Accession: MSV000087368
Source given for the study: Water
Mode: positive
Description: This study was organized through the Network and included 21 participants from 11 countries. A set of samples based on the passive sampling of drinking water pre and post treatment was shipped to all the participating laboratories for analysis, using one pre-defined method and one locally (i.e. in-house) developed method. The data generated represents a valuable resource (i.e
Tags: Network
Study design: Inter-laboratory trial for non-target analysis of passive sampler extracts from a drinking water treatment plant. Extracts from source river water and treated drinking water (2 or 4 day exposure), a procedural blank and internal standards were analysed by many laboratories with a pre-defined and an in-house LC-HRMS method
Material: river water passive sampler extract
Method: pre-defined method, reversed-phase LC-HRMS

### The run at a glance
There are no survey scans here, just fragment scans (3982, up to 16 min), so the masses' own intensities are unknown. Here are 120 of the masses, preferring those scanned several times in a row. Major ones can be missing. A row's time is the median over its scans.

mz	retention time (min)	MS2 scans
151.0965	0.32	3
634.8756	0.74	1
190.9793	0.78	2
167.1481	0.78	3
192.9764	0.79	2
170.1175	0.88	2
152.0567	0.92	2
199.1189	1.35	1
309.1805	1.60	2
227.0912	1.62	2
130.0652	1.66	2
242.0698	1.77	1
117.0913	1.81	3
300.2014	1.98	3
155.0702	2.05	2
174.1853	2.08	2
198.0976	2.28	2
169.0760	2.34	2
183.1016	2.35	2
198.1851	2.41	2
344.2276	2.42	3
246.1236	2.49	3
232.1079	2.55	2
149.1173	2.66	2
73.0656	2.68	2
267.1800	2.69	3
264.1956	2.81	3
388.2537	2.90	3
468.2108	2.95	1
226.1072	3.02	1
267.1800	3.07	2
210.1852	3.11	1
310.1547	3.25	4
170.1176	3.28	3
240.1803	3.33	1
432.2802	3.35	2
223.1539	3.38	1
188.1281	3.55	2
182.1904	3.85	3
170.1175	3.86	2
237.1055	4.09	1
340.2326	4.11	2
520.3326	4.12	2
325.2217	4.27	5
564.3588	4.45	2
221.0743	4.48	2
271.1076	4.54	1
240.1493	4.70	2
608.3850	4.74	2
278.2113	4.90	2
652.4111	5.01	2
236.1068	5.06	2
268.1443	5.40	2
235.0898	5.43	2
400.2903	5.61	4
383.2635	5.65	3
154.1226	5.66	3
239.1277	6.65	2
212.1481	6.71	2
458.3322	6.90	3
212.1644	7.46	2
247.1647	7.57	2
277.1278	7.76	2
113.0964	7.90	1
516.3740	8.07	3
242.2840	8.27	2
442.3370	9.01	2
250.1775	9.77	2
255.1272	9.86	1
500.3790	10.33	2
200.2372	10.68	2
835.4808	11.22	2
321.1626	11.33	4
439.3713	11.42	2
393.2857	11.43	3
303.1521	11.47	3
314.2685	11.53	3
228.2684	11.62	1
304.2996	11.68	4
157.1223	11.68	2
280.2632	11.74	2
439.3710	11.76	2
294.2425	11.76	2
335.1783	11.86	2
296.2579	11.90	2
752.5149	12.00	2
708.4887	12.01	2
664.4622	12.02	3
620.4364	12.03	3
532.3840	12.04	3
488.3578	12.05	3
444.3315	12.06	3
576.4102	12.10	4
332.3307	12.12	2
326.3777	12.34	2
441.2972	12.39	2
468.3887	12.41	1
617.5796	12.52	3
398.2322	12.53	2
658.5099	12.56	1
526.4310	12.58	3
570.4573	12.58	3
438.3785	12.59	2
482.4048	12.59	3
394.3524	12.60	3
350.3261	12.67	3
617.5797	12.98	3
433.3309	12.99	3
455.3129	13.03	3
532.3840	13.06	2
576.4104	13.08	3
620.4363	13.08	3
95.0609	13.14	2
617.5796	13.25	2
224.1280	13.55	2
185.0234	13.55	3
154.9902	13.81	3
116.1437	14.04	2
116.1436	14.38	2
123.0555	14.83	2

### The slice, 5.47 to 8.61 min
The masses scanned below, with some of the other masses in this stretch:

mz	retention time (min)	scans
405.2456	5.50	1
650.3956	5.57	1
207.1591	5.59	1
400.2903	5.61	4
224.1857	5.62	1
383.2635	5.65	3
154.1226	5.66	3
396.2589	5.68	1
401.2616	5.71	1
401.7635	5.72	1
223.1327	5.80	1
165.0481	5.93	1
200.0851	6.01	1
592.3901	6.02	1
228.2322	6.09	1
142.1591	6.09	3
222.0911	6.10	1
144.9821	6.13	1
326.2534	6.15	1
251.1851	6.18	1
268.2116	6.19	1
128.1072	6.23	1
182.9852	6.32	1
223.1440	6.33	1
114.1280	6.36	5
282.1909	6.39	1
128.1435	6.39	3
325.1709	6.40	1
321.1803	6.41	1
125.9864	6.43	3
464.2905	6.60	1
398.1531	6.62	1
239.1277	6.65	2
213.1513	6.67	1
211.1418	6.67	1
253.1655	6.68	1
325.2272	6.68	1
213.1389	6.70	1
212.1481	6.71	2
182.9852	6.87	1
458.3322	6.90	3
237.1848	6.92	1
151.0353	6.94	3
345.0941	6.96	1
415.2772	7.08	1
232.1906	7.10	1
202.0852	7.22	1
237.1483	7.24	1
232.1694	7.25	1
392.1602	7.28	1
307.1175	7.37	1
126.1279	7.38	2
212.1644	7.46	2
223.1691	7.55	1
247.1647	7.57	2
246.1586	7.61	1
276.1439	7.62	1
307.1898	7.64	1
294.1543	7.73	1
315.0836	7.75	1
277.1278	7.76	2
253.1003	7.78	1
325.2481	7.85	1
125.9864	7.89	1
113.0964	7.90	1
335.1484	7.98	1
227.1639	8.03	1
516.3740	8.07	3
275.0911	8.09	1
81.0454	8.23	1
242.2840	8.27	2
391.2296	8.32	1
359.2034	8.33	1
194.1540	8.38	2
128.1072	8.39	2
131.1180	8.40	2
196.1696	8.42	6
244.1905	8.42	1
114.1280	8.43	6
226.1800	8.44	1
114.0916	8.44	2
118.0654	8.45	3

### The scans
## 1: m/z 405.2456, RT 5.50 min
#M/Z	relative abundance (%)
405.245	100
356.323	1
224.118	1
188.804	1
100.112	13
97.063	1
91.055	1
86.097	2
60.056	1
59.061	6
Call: Fragments with one fitting formula: 100.112 C6H14N+, 91.055 C7H7+, 86.097 C5H12N+.

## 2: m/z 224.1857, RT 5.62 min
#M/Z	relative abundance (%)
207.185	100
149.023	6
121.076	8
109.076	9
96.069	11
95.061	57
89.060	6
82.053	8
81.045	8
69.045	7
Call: Best ion formula, uncertain: C10H26NO4+. The call may need more than this one scan. Some main peaks are unassigned, so the spectrum may be mixed.

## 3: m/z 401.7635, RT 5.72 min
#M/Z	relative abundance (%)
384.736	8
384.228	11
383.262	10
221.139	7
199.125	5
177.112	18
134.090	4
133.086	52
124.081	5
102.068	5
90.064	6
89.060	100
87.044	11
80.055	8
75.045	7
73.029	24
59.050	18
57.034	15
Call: Fragments with one fitting formula: 133.086 C6H13O3+, 89.060 C4H9O2+, 87.044 C4H7O2+.

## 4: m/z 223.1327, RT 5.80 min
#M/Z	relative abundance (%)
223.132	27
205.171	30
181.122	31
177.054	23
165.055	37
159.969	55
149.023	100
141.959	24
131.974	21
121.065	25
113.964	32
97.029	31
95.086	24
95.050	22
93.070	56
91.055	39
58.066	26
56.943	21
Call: The ion is C13H19O3+.
Assigned peaks: 91.055 C7H7+ (loss of C6H12O3); 93.070 C7H9+ (loss of C6H10O3); 95.050 C6H7O+ (loss of C7H12O2); 95.086 C7H11+ (loss of C6H8O3); 97.029 C5H5O2+ (loss of C8H14O); 121.065 C8H9O+ (loss of C5H10O2); 165.055 C9H9O3+ (loss of C4H10); 223.132 precursor

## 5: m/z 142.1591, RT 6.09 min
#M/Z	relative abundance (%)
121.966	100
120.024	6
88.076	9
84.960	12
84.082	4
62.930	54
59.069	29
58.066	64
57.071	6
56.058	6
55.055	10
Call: The ion is C9H20N+. This scan alone may not settle the call. Some main peaks are unassigned, so the spectrum may be mixed.

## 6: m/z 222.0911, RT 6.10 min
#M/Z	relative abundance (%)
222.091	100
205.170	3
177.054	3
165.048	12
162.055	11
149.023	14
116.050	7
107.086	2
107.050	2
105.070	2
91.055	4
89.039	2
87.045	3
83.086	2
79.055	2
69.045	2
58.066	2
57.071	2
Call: Fragments with one fitting formula: 116.050 C8H6N+, 107.086 C8H11+, 107.050 C7H7O+, 91.055 C7H7+, 89.039 C7H5+, 87.045 C4H7O2+, 83.086 C6H11+, 79.055 C6H7+.

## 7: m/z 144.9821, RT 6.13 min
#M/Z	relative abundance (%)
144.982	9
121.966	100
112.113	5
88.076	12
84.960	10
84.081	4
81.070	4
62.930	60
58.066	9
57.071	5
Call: Losses from the precursor: C2H4O2 to 84.960.

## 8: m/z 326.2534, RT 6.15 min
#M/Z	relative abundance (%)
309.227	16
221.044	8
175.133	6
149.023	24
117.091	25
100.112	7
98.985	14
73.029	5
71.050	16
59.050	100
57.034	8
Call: [M+NH4]+ of C15H32O6; probably PPG (5), CC(O)COC(C)COC(C)COC(C)COC(C)CO or a near isomer. Likely class: Organooxygen compounds.
Assigned peaks: 57.034 C3H5O+; 59.050 C3H7O+; 71.050 C4H7O+; 73.029 C3H5O2+; 117.091 C6H13O2+; 175.133 C9H19O3+; 309.227 C15H33O6+ (loss of NH3)
Possible structures for C15H32O6 [M+NH4]+ (probability): PPG (5), CC(O)COC(C)COC(C)COC(C)COC(C)CO (0.40); OCCCOCCCOCCCOCCCOCCCO (0.10); not listed (0.50)

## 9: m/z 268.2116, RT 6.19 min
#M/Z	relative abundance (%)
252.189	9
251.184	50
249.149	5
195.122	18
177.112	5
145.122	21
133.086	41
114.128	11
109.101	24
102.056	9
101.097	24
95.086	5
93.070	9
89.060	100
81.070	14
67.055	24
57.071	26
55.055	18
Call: Likely Tetraethyleneglycol monobutyl ether, CCCCOCCOCCOCCOCCO (C12H26O5, [M+NH4]+).
Assigned peaks: 55.055 C4H7+; 57.071 C4H9+ (*CCCC); 67.055 C5H7+; 81.070 C6H9+; 89.060 C4H9O2+ (*CCOCCO); 93.070 C7H9+; 95.086 C7H11+; 101.097 C6H13O+ (*CCOCCCC); 109.101 C8H13+; 133.086 C6H13O3+ (*CCOCCOCCO); 145.122 C8H17O2+ (*CCOCCOCCCC); 195.122 C8H19O5+ (*OCCOCCOCCOCCO)
Possible structures for C12H26O5 [M+NH4]+ (probability): Tetraethyleneglycol monobutyl ether, CCCCOCCOCCOCCOCCO (0.78); not listed (0.22)

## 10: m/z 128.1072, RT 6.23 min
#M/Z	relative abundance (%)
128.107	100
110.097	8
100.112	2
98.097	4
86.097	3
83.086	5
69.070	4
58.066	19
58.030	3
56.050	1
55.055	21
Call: Likely formula C7H13NO ([M+H]+, ion C7H14NO+).
Assigned peaks: 55.055 C4H7+ (loss of C3H7NO); 56.050 C3H6N+ (loss of C4H8O); 58.030 C2H4NO+ (loss of C5H10); 58.066 C3H8N+ (loss of C4H6O); 69.070 C5H9+ (loss of C2H5NO); 83.086 C6H11+ (loss of CH3NO); 86.097 C5H12N+ (loss of C2H2O); 98.097 C6H12N+ (loss of CH2O); 100.112 C6H14N+ (loss of CO); 110.097 C7H12N+ (loss of H2O); 128.107 precursor
Possible structures for C7H13NO [M+H]+ (probability): azepane-1-carbaldehyde, O=CN1CCCCCC1 (0.07); azocan-2-one, O=C1CCCCCCN1 (0.03); not listed (0.90)

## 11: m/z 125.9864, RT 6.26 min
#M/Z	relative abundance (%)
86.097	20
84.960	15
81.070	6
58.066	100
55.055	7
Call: Not annotated.

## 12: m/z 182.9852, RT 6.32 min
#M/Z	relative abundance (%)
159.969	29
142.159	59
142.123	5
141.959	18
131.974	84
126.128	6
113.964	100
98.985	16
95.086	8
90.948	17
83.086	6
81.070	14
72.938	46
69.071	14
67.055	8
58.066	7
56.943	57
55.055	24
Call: Unknown.

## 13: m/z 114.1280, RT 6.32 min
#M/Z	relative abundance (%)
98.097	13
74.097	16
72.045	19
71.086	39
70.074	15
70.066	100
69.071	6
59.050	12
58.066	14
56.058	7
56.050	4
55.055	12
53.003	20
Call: Best ion formula, uncertain: C7H16N+.
Assigned peaks: 55.055 C4H7+ (loss of C3H9N); 56.050 C3H6N+ (loss of C4H10); 58.066 C3H8N+ (loss of C4H8); 69.071 C5H9+ (loss of C2H7N); 70.066 C4H8N+ (loss of C3H8); 71.086 C5H11+ (loss of C2H5N); 74.097 C4H12N+ (loss of C3H4); 98.097 C6H12N+ (loss of CH4)

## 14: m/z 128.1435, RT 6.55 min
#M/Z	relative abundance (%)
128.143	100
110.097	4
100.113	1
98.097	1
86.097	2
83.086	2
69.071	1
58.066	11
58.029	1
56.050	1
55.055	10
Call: Likely formula C8H17N ([M+H]+, ion C8H18N+).
Assigned peaks: 55.055 C4H7+ (loss of C4H11N); 56.050 C3H6N+ (loss of C5H12); 58.066 C3H8N+ (loss of C5H10); 69.071 C5H9+ (loss of C3H9N); 83.086 C6H11+ (loss of C2H7N); 86.097 C5H12N+ (loss of C3H6); 98.097 C6H12N+ (loss of C2H6); 100.113 C6H14N+ (loss of C2H4); 128.143 precursor
Possible structures for C8H17N [M+H]+ (probability): N-ethylhex-2-en-1-amine, CCCC=CCNCC (0.21); N-Ethyl-hexahydro-1H-azepine, CCN1CCCCCC1 (0.05); N-Ethylcyclohexylamine, CCNC1CCCCC1 (0.03); not listed (0.71)

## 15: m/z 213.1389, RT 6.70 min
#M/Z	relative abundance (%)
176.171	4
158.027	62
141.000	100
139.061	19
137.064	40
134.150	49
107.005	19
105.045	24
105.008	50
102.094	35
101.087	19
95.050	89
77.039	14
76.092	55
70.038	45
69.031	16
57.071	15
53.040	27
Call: Fragments with one fitting formula: 105.045 C6H5N2+, 77.039 C6H5+.

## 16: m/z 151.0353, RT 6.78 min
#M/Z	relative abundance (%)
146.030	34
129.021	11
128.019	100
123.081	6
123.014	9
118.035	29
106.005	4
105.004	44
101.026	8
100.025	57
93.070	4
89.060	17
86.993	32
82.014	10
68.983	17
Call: Reads as magnesium adduct ion (MgC5H7N2O2+).

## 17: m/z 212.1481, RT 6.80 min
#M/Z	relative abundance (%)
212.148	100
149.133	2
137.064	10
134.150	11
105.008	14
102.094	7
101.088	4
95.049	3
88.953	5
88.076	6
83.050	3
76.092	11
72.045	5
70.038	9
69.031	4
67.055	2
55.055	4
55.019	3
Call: Fragments with one fitting formula: 149.133 C11H17+.

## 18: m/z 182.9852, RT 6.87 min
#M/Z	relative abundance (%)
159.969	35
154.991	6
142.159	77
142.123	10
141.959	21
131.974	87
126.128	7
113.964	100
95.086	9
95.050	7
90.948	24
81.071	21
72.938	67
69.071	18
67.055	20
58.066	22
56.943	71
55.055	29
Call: Unassigned.

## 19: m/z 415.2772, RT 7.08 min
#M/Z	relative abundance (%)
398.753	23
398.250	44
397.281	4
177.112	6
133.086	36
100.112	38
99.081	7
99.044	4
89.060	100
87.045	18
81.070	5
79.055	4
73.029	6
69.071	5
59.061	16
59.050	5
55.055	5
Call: Fragments with one fitting formula: 133.086 C6H13O3+, 100.112 C6H14N+, 99.081 C6H11O+, 89.060 C4H9O2+, 87.045 C4H7O2+, 81.070 C6H9+, 73.029 C3H5O2+.

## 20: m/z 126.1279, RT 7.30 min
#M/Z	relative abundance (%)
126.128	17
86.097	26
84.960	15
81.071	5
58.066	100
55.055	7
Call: Best ion formula, uncertain: C8H16N+.
Assigned peaks: 55.055 C4H7+ (loss of C4H9N); 58.066 C3H8N+ (loss of C5H8); 81.071 C6H9+ (loss of C2H7N); 86.097 C5H12N+ (loss of C3H4); 126.128 precursor

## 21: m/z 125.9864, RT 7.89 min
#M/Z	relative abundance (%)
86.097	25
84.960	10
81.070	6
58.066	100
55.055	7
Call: Not annotated.

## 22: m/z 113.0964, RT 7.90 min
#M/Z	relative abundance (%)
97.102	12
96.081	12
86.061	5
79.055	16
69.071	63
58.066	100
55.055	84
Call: Likely formula C7H12O ([M+H]+, ion C7H13O+).
Assigned peaks: 55.055 C4H7+ (loss of C3H6O); 69.071 C5H9+ (loss of C2H4O); 79.055 C6H7+
Possible structures for C7H12O [M+H]+ (probability): 5-Methyl-5-hexen-2-one, C=C(C)CCC(C)=O (0.09); 3-methylcyclohexanone, CC1CCCC(=O)C1 (0.08); 5-Hepten-2-one, CC=CCCC(C)=O (0.07); 5-methylhex-4-enal, CC(C)=CCCC=O (0.05); 6-heptenal, C=CCCCCC=O (0.03); not listed (0.68)

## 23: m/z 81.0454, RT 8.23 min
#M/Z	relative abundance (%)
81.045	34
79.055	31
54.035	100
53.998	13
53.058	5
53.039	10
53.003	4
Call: Likely formula C4H4N2 ([M+H]+, ion C4H5N2+).
Assigned peaks: 54.035 C3H4N+ (loss of HCN); 81.045 precursor
Possible structures for C4H4N2 [M+H]+ (probability): Pyrazine, c1cnccn1 (0.28); Pyrimidine, c1cncnc1 (0.16); Pyridazine, c1ccnnc1 (0.05); not listed (0.51)

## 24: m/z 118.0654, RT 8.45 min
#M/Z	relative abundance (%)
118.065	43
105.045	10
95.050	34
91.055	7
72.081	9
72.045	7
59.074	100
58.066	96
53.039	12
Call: The ion is C8H8N+.

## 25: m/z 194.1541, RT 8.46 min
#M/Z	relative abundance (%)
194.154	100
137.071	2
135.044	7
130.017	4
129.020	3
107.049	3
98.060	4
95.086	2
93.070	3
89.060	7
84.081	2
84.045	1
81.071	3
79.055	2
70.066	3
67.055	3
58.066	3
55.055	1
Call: Best ion formula, uncertain: C12H20NO+. The call may need more than this one scan.
Assigned peaks: 55.055 C4H7+ (loss of C8H13NO); 58.066 C3H8N+ (loss of C9H12O); 67.055 C5H7+ (loss of C7H13NO); 70.066 C4H8N+ (loss of C8H12O); 79.055 C6H7+ (loss of C6H13NO); 81.071 C6H9+ (loss of C6H11NO); 84.045 C4H6NO+ (loss of C8H14); 84.081 C5H10N+ (loss of C7H10O); 93.070 C7H9+ (loss of C5H11NO); 95.086 C7H11+ (loss of C5H9NO); 98.060 C5H8NO+ (loss of C7H12); 107.049 C7H7O+ (loss of C5H13N); 194.154 precursor
Possible structures for C12H19NO [M+H]+ (probability): 1-azatricyclo[7.3.1.05,13]tridecan-2-one, O=C1CCC2CCCC3CCCN1C32 (0.12); not listed (0.88)

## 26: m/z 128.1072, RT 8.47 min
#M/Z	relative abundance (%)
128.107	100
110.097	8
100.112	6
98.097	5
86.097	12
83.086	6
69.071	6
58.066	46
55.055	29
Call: Likely formula C7H13NO ([M+H]+, ion C7H14NO+).
Assigned peaks: 55.055 C4H7+ (loss of C3H7NO); 58.066 C3H8N+ (loss of C4H6O); 69.071 C5H9+ (loss of C2H5NO); 83.086 C6H11+ (loss of CH3NO); 86.097 C5H12N+ (loss of C2H2O); 98.097 C6H12N+ (loss of CH2O); 100.112 C6H14N+ (loss of CO); 110.097 C7H12N+ (loss of H2O); 128.107 precursor
Possible structures for C7H13NO [M+H]+ (probability): azepane-1-carbaldehyde, O=CN1CCCCCC1 (0.07); azocan-2-one, O=C1CCCCCCN1 (0.03); not listed (0.90)

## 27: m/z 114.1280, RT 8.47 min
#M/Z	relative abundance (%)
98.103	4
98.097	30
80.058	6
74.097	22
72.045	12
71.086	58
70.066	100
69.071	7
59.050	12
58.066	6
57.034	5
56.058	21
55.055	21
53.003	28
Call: Best ion formula, uncertain: C7H16N+.
Assigned peaks: 55.055 C4H7+ (loss of C3H9N); 58.066 C3H8N+ (loss of C4H8); 69.071 C5H9+ (loss of C2H7N); 70.066 C4H8N+ (loss of C3H8); 71.086 C5H11+ (loss of C2H5N); 74.097 C4H12N+ (loss of C3H4); 98.097 C6H12N+ (loss of CH4)

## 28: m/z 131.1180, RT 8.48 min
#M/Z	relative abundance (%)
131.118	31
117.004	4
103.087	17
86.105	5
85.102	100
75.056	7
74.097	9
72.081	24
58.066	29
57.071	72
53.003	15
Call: Likely formula C6H14N2O ([M+H]+, ion C6H15N2O+).
Assigned peaks: 53.003 C3HO+; 57.071 C4H9+ (loss of C2H6N2O); 58.066 C3H8N+ (loss of C3H7NO); 72.081 C4H10N+ (loss of C2H5NO); 74.097 C4H12N+ (loss of C2H3NO); 75.056 C2H7N2O+ (loss of C4H8); 103.087 C4H11N2O+ (loss of C2H4); 131.118 precursor
Possible structures for C6H14N2O [M+H]+ (probability): N-butyl-N-ethylnitrous amide, CCCCN(CC)N=O (0.31); not listed (0.69)

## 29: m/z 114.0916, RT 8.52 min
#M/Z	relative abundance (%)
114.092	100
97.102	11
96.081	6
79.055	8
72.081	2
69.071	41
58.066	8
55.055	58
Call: Likely Caprolactam, OC1=NCCCCC1 (C6H11NO, [M+H]+).
Assigned peaks: 55.055 C4H7+ (loss of C2H5NO); 58.066 C3H8N+ (loss of C3H4O); 69.071 C5H9+ (loss of CH3NO); 72.081 C4H10N+ (loss of C2H2O); 79.055 C6H7+ (loss of H2O + NH3); 96.081 C6H10N+ (loss of H2O); 114.092 precursor
Possible structures for C6H11NO [M+H]+ (probability): Caprolactam, OC1=NCCCCC1 (0.79); not listed (0.21)

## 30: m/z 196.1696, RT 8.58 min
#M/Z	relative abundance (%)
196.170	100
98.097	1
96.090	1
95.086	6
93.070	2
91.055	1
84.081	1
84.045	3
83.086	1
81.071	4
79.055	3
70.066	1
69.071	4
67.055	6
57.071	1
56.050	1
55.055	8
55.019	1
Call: Likely formula C12H21NO ([M+H]+, ion C12H22NO+).
Assigned peaks: 55.019 C3H3O+ (loss of C9H19N); 55.055 C4H7+ (loss of C8H15NO); 56.050 C3H6N+ (loss of C9H16O); 57.071 C4H9+ (loss of C8H13NO); 67.055 C5H7+ (loss of C7H15NO); 69.071 C5H9+ (loss of C7H13NO); 70.066 C4H8N+ (loss of C8H14O); 79.055 C6H7+ (loss of C6H15NO); 81.071 C6H9+ (loss of C6H13NO); 83.086 C6H11+ (loss of C6H11NO); 84.045 C4H6NO+ (loss of C8H16); 84.081 C5H10N+ (loss of C7H12O); 91.055 C7H7+; 93.070 C7H9+ (loss of C5H13NO); 95.086 C7H11+ (loss of C5H11NO); 98.097 C6H12N+ (loss of C6H10O); 196.170 precursor
Possible structures for C12H21NO [M+H]+ (probability): 5-[(E)-oct-1-enyl]pyrrolidin-2-one, CCCCCCC=CC1CCC(=O)N1 (0.17); not listed (0.83)

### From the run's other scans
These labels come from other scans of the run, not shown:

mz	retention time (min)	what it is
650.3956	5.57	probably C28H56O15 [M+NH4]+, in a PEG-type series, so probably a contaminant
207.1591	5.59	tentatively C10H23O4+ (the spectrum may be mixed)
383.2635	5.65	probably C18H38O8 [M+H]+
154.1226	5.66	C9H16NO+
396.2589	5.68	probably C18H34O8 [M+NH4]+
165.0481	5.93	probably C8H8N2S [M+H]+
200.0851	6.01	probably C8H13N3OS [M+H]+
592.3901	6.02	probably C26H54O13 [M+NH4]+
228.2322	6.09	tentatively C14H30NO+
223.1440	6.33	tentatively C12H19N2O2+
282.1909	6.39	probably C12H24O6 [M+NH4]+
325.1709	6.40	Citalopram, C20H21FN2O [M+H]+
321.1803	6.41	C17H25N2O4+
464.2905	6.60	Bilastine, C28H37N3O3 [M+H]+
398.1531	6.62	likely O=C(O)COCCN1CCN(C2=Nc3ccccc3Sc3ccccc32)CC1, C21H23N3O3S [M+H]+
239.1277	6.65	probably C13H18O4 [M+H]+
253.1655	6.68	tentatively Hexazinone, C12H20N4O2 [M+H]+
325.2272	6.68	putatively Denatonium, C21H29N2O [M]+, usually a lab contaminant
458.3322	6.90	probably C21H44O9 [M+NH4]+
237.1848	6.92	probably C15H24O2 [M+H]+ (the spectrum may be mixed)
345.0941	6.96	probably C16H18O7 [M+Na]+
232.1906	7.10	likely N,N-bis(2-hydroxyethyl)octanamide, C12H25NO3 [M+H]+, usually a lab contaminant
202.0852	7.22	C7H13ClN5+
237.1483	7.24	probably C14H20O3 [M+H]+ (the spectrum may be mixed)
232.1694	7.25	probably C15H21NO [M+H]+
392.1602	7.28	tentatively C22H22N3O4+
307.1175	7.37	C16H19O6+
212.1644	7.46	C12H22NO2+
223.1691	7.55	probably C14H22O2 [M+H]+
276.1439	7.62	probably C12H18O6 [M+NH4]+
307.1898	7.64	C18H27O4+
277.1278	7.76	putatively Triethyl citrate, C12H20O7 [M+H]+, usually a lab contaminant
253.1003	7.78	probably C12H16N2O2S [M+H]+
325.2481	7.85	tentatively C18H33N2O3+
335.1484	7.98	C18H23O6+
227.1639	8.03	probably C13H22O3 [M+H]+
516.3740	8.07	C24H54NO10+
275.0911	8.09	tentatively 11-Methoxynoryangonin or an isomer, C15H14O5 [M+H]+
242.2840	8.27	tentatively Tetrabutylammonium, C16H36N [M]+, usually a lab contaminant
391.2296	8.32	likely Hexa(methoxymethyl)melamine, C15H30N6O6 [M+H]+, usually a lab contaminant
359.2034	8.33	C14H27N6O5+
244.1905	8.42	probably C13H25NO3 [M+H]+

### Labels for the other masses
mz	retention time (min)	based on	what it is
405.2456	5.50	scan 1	unassigned
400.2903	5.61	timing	probably [M+NH4]+ of the molecule that gives 383.2635 (C18H38O8)
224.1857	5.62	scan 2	tentatively C10H26NO4+ (the spectrum may be mixed)
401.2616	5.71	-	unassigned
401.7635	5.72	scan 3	unassigned
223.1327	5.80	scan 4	C13H19O3+
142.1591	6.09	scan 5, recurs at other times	probably C9H20N+ (the spectrum may be mixed) (perhaps background, or a peak's tail)
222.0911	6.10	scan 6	unassigned
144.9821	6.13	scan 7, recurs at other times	unassigned (perhaps background, or a peak's tail)
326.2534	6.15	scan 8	likely PPG (5) or an isomer, C15H32O6 [M+NH4]+, usually a lab contaminant
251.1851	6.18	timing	probably [M+H]+ of the molecule that gives 268.2116 (likely Tetraethyleneglycol monobutyl ether), usually a lab contaminant
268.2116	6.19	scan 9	likely Tetraethyleneglycol monobutyl ether, C12H26O5 [M+NH4]+, usually a lab contaminant
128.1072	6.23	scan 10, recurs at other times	probably C7H13NO [M+H]+ (perhaps background, or a peak's tail)
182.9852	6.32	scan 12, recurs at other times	unassigned (perhaps background, or a peak's tail)
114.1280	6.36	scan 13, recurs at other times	tentatively C7H16N+ (perhaps background, or a peak's tail)
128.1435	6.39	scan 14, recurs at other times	probably C8H17N [M+H]+ (perhaps background, or a peak's tail)
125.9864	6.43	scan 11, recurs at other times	unassigned (perhaps background, or a peak's tail)
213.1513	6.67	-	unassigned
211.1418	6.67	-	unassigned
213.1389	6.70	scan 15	unassigned
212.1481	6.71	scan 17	unassigned
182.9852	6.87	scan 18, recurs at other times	unassigned (perhaps background, or a peak's tail)
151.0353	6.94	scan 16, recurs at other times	probably a magnesium adduct ion (perhaps background, or a peak's tail)
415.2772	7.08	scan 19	unassigned
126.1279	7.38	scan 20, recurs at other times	tentatively C8H16N+ (perhaps background, or a peak's tail)
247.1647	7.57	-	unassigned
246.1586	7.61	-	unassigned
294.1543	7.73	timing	probably [M+NH4]+ of the molecule that gives 277.1278 (putatively Triethyl citrate), usually a lab contaminant
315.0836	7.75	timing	probably [M+K]+ of the molecule that gives 277.1278 (putatively Triethyl citrate), usually a lab contaminant
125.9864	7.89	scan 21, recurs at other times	unassigned (perhaps background, or a peak's tail)
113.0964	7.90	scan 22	probably C7H12O [M+H]+
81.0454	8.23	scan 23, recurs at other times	probably C4H4N2 [M+H]+ (perhaps background, or a peak's tail)
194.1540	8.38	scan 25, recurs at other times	tentatively C12H20NO+ (perhaps background, or a peak's tail)
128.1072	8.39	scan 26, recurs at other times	probably C7H13NO [M+H]+ (perhaps background, or a peak's tail)
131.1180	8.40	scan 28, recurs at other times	probably C6H14N2O [M+H]+ (perhaps background, or a peak's tail)
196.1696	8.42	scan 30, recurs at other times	probably C12H21NO [M+H]+ (perhaps background, or a peak's tail)
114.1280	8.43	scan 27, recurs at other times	tentatively C7H16N+ (perhaps background, or a peak's tail)
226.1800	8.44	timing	probably [M+H-H2O]+ of the molecule that gives 244.1905 (C13H25NO3)
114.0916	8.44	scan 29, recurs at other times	likely Caprolactam, C6H11NO [M+H]+, usually a lab contaminant (perhaps background, or a peak's tail)
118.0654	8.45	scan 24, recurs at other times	probably C8H8N+ (perhaps background, or a peak's tail)

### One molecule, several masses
- At 5.65 min, 2 masses probably come from one molecule, C18H38O8: 383.2635 [M+H]+ and 400.2903 [M+NH4]+.
- At 6.19 min, 2 masses probably come from one molecule, likely Tetraethyleneglycol monobutyl ether (C12H26O5), usually a lab contaminant: 268.2116 [M+NH4]+ and 251.1851 [M+H]+.
- At 7.76 min, 3 masses probably come from one molecule, putatively Triethyl citrate (C12H20O7), usually a lab contaminant: 277.1278 [M+H]+, 294.1543 [M+NH4]+ and 315.0836 [M+K]+.
- At 8.42 min, 2 masses probably come from one molecule, C13H25NO3: 244.1905 [M+H]+ and 226.1800 [M+H-H2O]+.